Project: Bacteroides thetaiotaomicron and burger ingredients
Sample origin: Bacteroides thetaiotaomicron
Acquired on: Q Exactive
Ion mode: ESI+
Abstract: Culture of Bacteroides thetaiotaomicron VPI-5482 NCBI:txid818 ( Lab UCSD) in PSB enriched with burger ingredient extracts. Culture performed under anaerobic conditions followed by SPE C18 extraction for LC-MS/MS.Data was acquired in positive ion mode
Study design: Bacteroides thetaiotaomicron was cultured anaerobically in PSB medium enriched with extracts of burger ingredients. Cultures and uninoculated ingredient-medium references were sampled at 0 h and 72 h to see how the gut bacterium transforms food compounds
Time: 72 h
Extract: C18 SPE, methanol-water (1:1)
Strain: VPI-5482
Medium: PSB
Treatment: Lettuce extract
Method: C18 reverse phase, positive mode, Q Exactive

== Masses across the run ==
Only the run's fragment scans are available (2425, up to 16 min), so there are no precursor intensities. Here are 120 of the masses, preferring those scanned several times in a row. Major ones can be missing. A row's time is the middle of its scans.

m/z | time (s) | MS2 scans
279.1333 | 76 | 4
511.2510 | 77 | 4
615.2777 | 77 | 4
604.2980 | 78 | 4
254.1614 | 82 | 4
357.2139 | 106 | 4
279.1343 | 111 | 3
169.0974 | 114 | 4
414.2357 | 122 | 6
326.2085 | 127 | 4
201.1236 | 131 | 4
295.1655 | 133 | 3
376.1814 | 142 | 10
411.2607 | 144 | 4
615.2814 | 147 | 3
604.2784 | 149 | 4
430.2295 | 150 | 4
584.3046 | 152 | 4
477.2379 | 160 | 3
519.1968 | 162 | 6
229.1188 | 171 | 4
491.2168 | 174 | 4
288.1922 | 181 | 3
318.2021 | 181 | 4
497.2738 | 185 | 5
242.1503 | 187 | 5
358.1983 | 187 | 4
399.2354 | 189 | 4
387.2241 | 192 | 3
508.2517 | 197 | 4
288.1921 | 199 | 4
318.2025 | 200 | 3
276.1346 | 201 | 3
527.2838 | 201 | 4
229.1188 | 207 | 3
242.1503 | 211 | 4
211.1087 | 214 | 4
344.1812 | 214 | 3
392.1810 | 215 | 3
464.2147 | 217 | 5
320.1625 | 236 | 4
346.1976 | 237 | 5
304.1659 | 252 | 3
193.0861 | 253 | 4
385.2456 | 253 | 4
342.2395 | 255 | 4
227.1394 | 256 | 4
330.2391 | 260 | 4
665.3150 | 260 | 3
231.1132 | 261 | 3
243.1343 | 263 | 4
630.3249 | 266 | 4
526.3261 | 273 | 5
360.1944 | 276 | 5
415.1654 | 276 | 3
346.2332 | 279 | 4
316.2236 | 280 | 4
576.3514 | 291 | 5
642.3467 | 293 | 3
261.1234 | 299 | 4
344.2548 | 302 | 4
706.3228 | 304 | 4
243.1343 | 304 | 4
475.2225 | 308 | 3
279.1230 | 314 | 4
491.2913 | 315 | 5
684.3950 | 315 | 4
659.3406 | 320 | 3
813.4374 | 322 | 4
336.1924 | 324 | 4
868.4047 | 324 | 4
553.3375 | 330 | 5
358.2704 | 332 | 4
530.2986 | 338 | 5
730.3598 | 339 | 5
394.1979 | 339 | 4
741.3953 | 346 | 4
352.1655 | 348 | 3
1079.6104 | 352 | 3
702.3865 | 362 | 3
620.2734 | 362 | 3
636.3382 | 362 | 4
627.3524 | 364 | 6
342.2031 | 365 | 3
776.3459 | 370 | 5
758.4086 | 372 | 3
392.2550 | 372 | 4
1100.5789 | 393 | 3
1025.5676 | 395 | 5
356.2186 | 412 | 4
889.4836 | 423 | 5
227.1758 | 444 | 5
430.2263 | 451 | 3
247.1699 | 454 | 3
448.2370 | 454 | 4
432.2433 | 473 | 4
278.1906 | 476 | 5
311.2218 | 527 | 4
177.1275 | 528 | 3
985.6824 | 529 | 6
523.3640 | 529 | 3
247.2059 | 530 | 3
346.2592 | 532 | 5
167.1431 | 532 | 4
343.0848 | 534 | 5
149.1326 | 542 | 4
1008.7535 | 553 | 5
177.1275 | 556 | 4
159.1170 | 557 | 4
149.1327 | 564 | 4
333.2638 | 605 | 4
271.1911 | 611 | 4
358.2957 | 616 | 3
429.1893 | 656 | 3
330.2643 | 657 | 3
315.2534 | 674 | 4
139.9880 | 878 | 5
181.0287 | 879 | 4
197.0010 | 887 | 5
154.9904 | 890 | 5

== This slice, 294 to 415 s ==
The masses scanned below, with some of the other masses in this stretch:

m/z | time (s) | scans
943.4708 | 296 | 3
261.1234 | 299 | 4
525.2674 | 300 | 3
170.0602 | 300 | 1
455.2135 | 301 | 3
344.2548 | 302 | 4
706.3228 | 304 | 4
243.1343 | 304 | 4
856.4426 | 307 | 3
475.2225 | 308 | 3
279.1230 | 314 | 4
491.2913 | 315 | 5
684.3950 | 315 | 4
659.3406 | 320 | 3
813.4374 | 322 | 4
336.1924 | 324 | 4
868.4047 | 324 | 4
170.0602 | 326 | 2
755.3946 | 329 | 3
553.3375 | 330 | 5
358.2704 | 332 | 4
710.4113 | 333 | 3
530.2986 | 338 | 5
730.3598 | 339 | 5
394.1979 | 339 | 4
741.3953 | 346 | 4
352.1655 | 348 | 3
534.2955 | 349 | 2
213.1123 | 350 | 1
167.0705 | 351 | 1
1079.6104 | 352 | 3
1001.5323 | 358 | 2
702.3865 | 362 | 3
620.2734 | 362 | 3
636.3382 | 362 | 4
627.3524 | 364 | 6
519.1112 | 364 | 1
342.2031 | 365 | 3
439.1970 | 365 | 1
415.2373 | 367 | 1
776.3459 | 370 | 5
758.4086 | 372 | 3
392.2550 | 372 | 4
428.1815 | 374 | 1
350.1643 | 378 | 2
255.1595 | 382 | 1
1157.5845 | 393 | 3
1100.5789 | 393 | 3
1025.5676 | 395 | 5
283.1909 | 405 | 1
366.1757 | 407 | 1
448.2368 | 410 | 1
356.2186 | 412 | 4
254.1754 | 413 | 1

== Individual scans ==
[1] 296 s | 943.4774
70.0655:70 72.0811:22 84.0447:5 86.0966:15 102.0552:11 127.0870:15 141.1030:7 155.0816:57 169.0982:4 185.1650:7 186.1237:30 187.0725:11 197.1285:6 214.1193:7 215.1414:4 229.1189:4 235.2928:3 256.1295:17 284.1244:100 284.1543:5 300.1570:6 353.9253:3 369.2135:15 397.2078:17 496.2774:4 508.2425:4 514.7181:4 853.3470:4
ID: C40H67N10O16+; most likely C40H66N10O16 as [M+H]+. No structure assigned.
Peaks:
  70.0655 C4H8N+
  72.0811 C4H10N+
  84.0447 C4H6NO+
  86.0966 C5H12N+
  102.0552 C4H8NO2+
  127.0870 C6H11N2O+
  141.1030 C7H13N2O+
  155.0816 C7H11N2O2+
  169.0982 C8H13N2O2+
  185.1650 C10H21N2O+
  186.1237 C8H16N3O2+
  197.1285 C10H17N2O2+
  214.1193 C9H16N3O3+
  256.1295 C11H18N3O4+
  284.1244 C12H18N3O5+
  300.1570 C14H18N7O+

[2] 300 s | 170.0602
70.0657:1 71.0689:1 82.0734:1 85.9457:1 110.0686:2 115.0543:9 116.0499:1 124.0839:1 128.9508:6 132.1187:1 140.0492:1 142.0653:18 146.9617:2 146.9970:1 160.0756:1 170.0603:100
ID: [M+H-H2O]+ of C11H9NO2; best candidate, uncertain: Indoleacrylic acid, O=C(O)C=Cc1c[nH]c2ccccc12.
Candidates for C11H9NO2 [M+H-H2O]+, with the chance of each:
  61% Indoleacrylic acid, O=C(O)C=Cc1c[nH]c2ccccc12
  11% 3-amino-2-naphthoic acid, Nc1cc2ccccc2cc1C(=O)O
  28% other
Peaks:
  115.0543 C9H7+
  116.0499 C8H6N+
  140.0492 C10H6N+
  142.0653 C10H8N+
  170.0603 C11H8NO+ precursor

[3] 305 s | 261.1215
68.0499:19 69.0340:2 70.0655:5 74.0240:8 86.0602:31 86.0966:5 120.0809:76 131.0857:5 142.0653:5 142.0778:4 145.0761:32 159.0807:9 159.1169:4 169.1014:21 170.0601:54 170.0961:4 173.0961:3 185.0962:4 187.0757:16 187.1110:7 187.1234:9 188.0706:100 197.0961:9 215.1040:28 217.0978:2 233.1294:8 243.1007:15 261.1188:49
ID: Low-mass fragments fit 145.0761 C9H9N2+, 120.0809 C8H10N+, 86.0966 C5H12N+, 86.0602 C4H8NO+, 74.0240 C2H4NO2+, 68.0499 C4H6N+. Often a marker: 120.0809 (phenylalanine immonium); isomers are possible.

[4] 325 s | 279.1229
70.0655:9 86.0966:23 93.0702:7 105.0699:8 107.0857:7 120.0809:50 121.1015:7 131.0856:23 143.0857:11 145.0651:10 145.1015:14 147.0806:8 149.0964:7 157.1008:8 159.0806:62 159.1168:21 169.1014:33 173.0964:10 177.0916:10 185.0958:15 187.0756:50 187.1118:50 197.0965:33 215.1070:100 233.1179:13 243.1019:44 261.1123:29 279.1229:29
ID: Losses from the precursor: H2O to 261.1123, 2 H2O to 243.1019, CH2O2 to 233.1179, CH2O2 + H2O to 215.1070. Low-mass fragments fit 169.1014 C13H13+, 159.1168 C12H15+, 157.1008 C12H13+, 149.0964 C10H13O+, 145.1015 C11H13+, 143.0857 C11H11+, 131.0856 C10H11+, 121.1015 C9H13+, 120.0809 C8H10N+, 107.0857 C8H11+, 105.0699 C8H9+, 93.0702 C7H9+, 86.0966 C5H12N+, 70.0655 C4H8N+. Often a marker: 120.0809 (phenylalanine immonium), 86.0966 (leucine or isoleucine immonium); isomers are possible.

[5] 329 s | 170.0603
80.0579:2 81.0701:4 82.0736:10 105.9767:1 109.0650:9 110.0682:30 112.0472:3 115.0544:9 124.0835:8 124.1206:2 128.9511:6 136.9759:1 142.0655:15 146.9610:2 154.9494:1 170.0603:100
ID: Tentative composition C11H8NO+.

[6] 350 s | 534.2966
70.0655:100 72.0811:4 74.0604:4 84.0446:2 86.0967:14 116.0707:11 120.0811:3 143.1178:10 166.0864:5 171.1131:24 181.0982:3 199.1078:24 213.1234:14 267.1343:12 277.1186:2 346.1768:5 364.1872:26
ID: Tentative formulas, best first: C31H40N3O5+ 0.40. Low-mass fragments fit 171.1131 C8H15N2O2+, 143.1178 C7H15N2O+, 116.0707 C5H10NO2+, 86.0967 C5H12N+, 70.0655 C4H8N+. Often a marker: 70.0655 (proline immonium); isomers are possible.

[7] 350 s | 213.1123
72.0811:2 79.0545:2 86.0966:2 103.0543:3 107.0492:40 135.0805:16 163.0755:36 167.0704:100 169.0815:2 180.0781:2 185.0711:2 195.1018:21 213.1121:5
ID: [M+H]+ of C11H16O4; best candidate, uncertain: 4-(3-hydroxypropyl)-2,6-dimethoxyphenol, COc1cc(CCCO)cc(OC)c1O. Likely class: Phenols.
Candidates for C11H16O4 [M+H]+, with the chance of each:
  68% 4-(3-hydroxypropyl)-2,6-dimethoxyphenol, COc1cc(CCCO)cc(OC)c1O
  32% other
Peaks:
  107.0492 C7H7O+
  135.0805 C9H11O+
  163.0755 C10H11O2+
  167.0704 C9H11O3+
  195.1018 C11H15O3+
  213.1121 C11H17O4+ precursor

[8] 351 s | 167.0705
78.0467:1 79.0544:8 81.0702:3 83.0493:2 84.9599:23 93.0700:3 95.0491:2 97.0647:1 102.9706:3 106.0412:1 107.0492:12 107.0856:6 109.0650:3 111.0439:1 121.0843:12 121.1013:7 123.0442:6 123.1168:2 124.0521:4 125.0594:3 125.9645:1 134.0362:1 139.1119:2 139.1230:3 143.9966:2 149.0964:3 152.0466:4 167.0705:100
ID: Ion formula C9H11O3+; adduct and structure open.

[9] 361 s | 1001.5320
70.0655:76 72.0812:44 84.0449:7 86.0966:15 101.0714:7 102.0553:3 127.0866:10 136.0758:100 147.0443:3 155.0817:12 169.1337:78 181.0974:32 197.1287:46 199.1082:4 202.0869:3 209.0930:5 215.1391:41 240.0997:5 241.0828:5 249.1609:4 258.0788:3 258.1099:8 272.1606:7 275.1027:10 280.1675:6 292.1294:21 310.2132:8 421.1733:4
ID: [M+H]+ of C47H72N10O14; probably CC(C)CC(NC(=O)C(NC(=O)C1CCCN1C(=O)C(CCC(=O)O)NC(=O)C(CCC(N)=O)NC(=O)C(N)Cc1ccc(O)cc1)C(C)C)C(=O)NCC(=O)N1CCCC1C(=O)NC(C(=O)O)C(C)C or a near isomer. Likely class: Carboxylic acids and derivatives.
Peaks:
  70.0655 C4H8N+
  72.0812 C4H10N+
  84.0449 C4H6NO+
  86.0966 C5H12N+
  101.0714 C4H9N2O+
  127.0866 C6H11N2O+
  136.0758 C8H10NO+
  155.0817 C7H11N2O2+
  169.1337 C9H17N2O+
  181.0974 C9H13N2O2+
  197.1287 C10H17N2O2+
  209.0930 C10H13N2O3+
  215.1391 C10H19N2O3+
  240.0997 C11H10N7+
  249.1609 C14H21N2O2+
  258.1099 C11H12N7O+
  272.1606 C12H22N3O4+
  275.1027 C14H15N2O4+
  292.1294 C14H18N3O4+
  310.2132 C16H28N3O3+

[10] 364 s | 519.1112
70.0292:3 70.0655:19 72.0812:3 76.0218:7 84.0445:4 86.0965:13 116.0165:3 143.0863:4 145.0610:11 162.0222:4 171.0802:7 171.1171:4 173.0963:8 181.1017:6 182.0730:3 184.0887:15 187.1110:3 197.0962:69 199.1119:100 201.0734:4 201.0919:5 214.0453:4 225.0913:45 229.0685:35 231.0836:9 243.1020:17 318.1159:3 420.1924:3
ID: Tentative formulas, best first: C20H27N2O10S2+ 0.49. Low-mass fragments fit 145.0610 C5H9N2O3+, 86.0965 C5H12N+, 70.0655 C4H8N+. Often a marker: 70.0655 (proline immonium); isomers are possible.

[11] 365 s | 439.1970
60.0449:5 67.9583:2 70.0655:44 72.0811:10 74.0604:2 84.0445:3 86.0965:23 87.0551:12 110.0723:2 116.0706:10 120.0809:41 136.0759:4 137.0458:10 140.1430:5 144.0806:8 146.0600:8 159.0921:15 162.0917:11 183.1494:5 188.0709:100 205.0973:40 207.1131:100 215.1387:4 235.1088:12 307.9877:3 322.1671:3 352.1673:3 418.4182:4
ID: Tentatively NC(CO)C(=O)NC(Cc1ccccc1)C(=O)NC(Cc1c[nH]c2ccccc12)C(=O)O or a related isomer (C23H26N4O5, [M+H]+). Likely class: Polypeptides.
Peaks:
  60.0449 C2H6NO+
  70.0655 C4H8N+
  72.0811 C4H10N+
  86.0965 C5H12N+
  87.0551 C3H7N2O+
  116.0706 C5H10NO2+
  120.0809 C8H10N+
  137.0458 C5H5N4O+
  140.1430 C9H18N+
  144.0806 C10H10N+
  146.0600 C9H8NO+
  159.0921 C10H11N2+
  162.0917 C10H12NO+
  183.1494 C10H19N2O+
  188.0709 C11H10NO2+
  205.0973 C11H13N2O2+
  207.1131 C11H15N2O2+
  215.1387 C10H19N2O3+
  235.1088 C12H15N2O3+

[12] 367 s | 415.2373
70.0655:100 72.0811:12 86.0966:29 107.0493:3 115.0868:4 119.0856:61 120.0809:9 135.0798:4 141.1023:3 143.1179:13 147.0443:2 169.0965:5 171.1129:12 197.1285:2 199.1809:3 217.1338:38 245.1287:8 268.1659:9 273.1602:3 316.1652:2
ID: Tentative formulas, best first: C19H35N4O4S+ 0.26. Low-mass fragments fit 171.1129 C8H15N2O2+, 143.1179 C7H15N2O+, 120.0809 C8H10N+, 119.0856 C9H11+, 86.0966 C5H12N+, 72.0811 C4H10N+, 70.0655 C4H8N+. Often a marker: 86.0966 (leucine or isoleucine immonium), 70.0655 (proline immonium); isomers are possible.

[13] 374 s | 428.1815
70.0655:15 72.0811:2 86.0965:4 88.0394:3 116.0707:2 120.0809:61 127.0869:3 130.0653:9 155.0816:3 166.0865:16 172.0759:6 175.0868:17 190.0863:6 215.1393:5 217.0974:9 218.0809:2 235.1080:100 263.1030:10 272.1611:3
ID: [M+H]+ of C22H25N3O6; probably Asp-Phe-Phe, NC(CC(=O)O)C(=O)NC(Cc1ccccc1)C(=O)NC(Cc1ccccc1)C(=O)O or a near isomer. Likely class: Polypeptides.
Peaks:
  70.0655 C4H8N+
  86.0965 C5H12N+
  120.0809 C8H10N+
  130.0653 C9H8N+
  166.0865 C9H12NO2+
  172.0759 C11H10NO+
  175.0868 C10H11N2O+
  190.0863 C11H12NO2+
  215.1393 C10H19N2O3+
  217.0974 C12H13N2O2+
  235.1080 C12H15N2O3+
  263.1030 C13H15N2O4+

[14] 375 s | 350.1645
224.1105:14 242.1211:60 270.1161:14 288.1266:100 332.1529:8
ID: C15H28NO6S+; most likely C15H27NO6S as [M+H]+. No structure assigned.
Peaks:
  224.1105 C12H18NOS+
  242.1211 C12H20NO2S+
  270.1161 C13H20NO3S+
  288.1266 C13H22NO4S+
  332.1529 C15H26NO5S+

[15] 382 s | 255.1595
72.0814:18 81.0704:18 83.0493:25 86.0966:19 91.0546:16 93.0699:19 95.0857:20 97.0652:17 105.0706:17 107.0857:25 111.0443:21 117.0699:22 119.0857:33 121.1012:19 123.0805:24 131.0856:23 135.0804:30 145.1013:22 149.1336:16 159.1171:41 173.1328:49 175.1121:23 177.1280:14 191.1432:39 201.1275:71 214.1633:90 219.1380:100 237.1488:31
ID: Losses from the precursor: H2O to 237.1488, 2 H2O to 219.1380, 3 H2O to 201.1275, CH2O2 + H2O to 191.1432. Low-mass fragments fit 135.0804 C9H11O+, 123.0805 C8H11O+, 121.1012 C9H13+, 119.0857 C9H11+, 111.0443 C6H7O2+, 107.0857 C8H11+, 105.0706 C8H9+, 97.0652 C6H9O+, 95.0857 C7H11+, 93.0699 C7H9+, 91.0546 C7H7+, 86.0966 C5H12N+, 83.0493 C5H7O+, 81.0704 C6H9+, 72.0814 C4H10N+. Often a marker: 91.0546 (benzyl or tropylium), 86.0966 (leucine or isoleucine immonium); isomers are possible.

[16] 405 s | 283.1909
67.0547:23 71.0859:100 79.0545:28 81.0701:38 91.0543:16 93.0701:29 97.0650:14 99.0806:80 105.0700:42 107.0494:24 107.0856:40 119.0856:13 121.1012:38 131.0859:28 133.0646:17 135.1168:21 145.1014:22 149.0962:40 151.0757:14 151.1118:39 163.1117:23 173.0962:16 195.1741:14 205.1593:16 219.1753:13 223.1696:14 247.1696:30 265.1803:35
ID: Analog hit: Dihydroartemisinin | CC1CCC2C(C)C(O)OC3OC4(C)CCC1C32OO4 | [M+H-H2O]+ | delta +16.0313 | +CH4. Ion formula C16H27O4+. The link is tentative.
Peaks:
  67.0547 C5H7+
  71.0859 C5H11+
  79.0545 C6H7+
  81.0701 C6H9+
  91.0543 C7H7+
  93.0701 C7H9+
  97.0650 C6H9O+
  105.0700 C8H9+
  107.0856 C8H11+
  119.0856 C9H11+
  121.1012 C9H13+
  131.0859 C10H11+
  133.0646 C9H9O+
  135.1168 C10H15+
  145.1014 C11H13+
  149.0962 C10H13O+
  151.0757 C9H11O2+
  151.1118 C10H15O+
  163.1117 C11H15O+
  205.1593 C14H21O+
  219.1753 C15H23O+
  223.1696 C14H23O2+
  247.1696 C16H23O2+
  265.1803 C16H25O3+

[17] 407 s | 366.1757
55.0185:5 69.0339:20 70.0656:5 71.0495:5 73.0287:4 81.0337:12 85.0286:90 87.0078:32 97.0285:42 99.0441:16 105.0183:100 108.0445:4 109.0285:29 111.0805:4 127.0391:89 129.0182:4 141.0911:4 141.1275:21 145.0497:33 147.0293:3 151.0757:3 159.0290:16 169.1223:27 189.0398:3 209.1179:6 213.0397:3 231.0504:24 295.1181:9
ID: C15H28NO9+; most likely C15H24O9 as [M+NH4]+. No structure assigned.
Candidates for C15H24O9 [M+NH4]+, with the chance of each:
  43% CCC=CCCOC1OC(COC(=O)CC(=O)O)C(O)C(O)C1O
  57% other
Peaks:
  55.0185 C3H3O+
  69.0339 C4H5O+
  71.0495 C4H7O+
  81.0337 C5H5O+
  85.0286 C4H5O2+
  87.0078 C3H3O3+
  97.0285 C5H5O2+
  99.0441 C5H7O2+
  105.0183 C3H5O4+
  109.0285 C6H5O2+
  111.0805 C7H11O+
  127.0391 C6H7O3+
  129.0182 C5H5O4+
  141.1275 C9H17O+
  145.0497 C6H9O4+
  159.0290 C6H7O5+
  169.1223 C10H17O2+
  209.1179 C12H17O3+
  295.1181 C15H19O6+

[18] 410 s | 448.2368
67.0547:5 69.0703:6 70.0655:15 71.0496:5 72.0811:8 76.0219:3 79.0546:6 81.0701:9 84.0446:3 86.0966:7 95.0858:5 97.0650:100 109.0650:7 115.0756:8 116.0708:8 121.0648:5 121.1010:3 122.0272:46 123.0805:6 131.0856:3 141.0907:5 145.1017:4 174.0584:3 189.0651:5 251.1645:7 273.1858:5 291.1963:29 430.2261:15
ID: C21H38NO7S+ fits the precursor's mass; [M+H]+ of C21H37NO7S. Structure not assigned.
Peaks:
  67.0547 C5H7+
  69.0703 C5H9+
  70.0655 C4H8N+
  71.0496 C4H7O+
  72.0811 C4H10N+
  79.0546 C6H7+
  81.0701 C6H9+
  86.0966 C5H12N+
  95.0858 C7H11+
  97.0650 C6H9O+
  109.0650 C7H9O+
  115.0756 C6H11O2+
  116.0708 C5H10NO2+
  121.0648 C8H9O+
  122.0272 C3H8NO2S+
  123.0805 C8H11O+
  141.0907 C8H13O2+
  251.1645 C15H23O3+
  273.1858 C18H25O2+
  291.1963 C18H27O3+
  430.2261 C21H36NO6S+

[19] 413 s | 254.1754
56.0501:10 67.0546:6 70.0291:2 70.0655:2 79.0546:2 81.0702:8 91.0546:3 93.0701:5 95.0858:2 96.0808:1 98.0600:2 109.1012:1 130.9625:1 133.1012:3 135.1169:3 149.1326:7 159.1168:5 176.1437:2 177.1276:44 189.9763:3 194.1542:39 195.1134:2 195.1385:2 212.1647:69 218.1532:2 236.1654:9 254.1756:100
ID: Ion formula C14H24NO3+; adduct and structure open.
Peaks:
  56.0501 C3H6N+
  67.0546 C5H7+
  81.0702 C6H9+
  93.0701 C7H9+
  133.1012 C10H13+
  149.1326 C11H17+
  159.1168 C12H15+
  177.1276 C12H17O+
  194.1542 C12H20NO+
  212.1647 C12H22NO2+
  236.1654 C14H22NO2+
  254.1756 C14H24NO3+ precursor

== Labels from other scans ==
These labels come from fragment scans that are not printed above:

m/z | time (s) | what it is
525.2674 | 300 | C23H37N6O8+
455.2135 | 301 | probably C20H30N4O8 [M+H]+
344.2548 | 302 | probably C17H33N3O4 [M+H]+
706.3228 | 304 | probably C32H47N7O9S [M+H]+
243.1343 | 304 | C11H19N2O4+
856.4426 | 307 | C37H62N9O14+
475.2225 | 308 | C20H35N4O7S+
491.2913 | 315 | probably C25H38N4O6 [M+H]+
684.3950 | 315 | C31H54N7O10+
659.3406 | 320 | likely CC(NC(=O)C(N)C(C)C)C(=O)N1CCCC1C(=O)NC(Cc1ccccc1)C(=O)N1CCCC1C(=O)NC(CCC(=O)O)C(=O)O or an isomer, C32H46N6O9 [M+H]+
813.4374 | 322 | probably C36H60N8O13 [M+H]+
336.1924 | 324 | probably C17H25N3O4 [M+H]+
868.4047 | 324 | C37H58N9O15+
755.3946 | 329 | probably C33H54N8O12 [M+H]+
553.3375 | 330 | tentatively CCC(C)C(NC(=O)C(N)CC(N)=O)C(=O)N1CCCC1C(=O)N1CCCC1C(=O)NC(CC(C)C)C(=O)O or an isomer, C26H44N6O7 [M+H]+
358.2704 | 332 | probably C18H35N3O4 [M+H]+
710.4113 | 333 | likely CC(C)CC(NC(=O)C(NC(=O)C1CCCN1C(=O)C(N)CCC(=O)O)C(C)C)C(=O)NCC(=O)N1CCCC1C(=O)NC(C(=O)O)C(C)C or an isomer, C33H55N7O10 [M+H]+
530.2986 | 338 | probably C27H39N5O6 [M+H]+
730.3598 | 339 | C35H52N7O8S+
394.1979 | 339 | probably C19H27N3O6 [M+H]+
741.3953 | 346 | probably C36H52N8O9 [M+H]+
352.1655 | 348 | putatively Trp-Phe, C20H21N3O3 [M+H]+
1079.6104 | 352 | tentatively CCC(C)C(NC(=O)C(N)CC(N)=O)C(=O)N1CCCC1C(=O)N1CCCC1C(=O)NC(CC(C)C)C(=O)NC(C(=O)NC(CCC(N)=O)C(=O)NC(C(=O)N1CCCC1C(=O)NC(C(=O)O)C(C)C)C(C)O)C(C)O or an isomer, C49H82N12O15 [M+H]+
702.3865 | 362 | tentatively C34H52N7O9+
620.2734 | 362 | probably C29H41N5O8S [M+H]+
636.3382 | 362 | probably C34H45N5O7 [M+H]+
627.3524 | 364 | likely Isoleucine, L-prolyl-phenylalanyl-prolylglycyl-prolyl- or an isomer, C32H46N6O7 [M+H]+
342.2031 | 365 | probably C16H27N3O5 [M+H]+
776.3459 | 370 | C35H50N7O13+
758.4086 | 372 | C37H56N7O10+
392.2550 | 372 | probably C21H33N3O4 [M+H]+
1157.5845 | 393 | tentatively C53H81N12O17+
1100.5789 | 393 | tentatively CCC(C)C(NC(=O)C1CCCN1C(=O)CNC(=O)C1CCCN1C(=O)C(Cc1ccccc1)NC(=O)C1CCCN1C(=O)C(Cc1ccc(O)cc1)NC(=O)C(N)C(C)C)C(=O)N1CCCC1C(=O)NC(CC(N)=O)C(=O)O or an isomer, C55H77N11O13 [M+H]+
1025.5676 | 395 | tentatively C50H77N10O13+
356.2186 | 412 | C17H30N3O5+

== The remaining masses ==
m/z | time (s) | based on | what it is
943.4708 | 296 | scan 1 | probably C40H66N10O16 [M+H]+
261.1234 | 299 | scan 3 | unlabelled
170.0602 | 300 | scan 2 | tentatively Indoleacrylic acid, C11H9NO2 [M+H-H2O]+
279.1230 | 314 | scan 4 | unlabelled
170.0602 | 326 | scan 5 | tentatively C11H8NO+
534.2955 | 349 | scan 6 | unlabelled
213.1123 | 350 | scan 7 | tentatively 4-(3-hydroxypropyl)-2,6-dimethoxyphenol, C11H16O4 [M+H]+
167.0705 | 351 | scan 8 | probably C9H11O3+
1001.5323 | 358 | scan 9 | likely CC(C)CC(NC(=O)C(NC(=O)C1CCCN1C(=O)C(CCC(=O)O)NC(=O)C(CCC(N)=O)NC(=O)C(N)Cc1ccc(O)cc1)C(C)C)C(=O)NCC(=O)N1CCCC1C(=O)NC(C(=O)O)C(C)C or an isomer, C47H72N10O14 [M+H]+
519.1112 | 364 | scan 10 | unlabelled
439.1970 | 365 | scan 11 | tentatively NC(CO)C(=O)NC(Cc1ccccc1)C(=O)NC(Cc1c[nH]c2ccccc12)C(=O)O or an isomer, C23H26N4O5 [M+H]+
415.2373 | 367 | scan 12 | unlabelled
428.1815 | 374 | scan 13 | likely Asp-Phe-Phe or an isomer, C22H25N3O6 [M+H]+
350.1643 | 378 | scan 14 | probably C15H27NO6S [M+H]+
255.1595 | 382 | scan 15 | unlabelled
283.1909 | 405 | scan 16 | C16H27O4+
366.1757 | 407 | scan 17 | probably C15H24O9 [M+NH4]+
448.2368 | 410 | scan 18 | probably C21H37NO7S [M+H]+
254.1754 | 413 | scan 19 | C14H24NO3+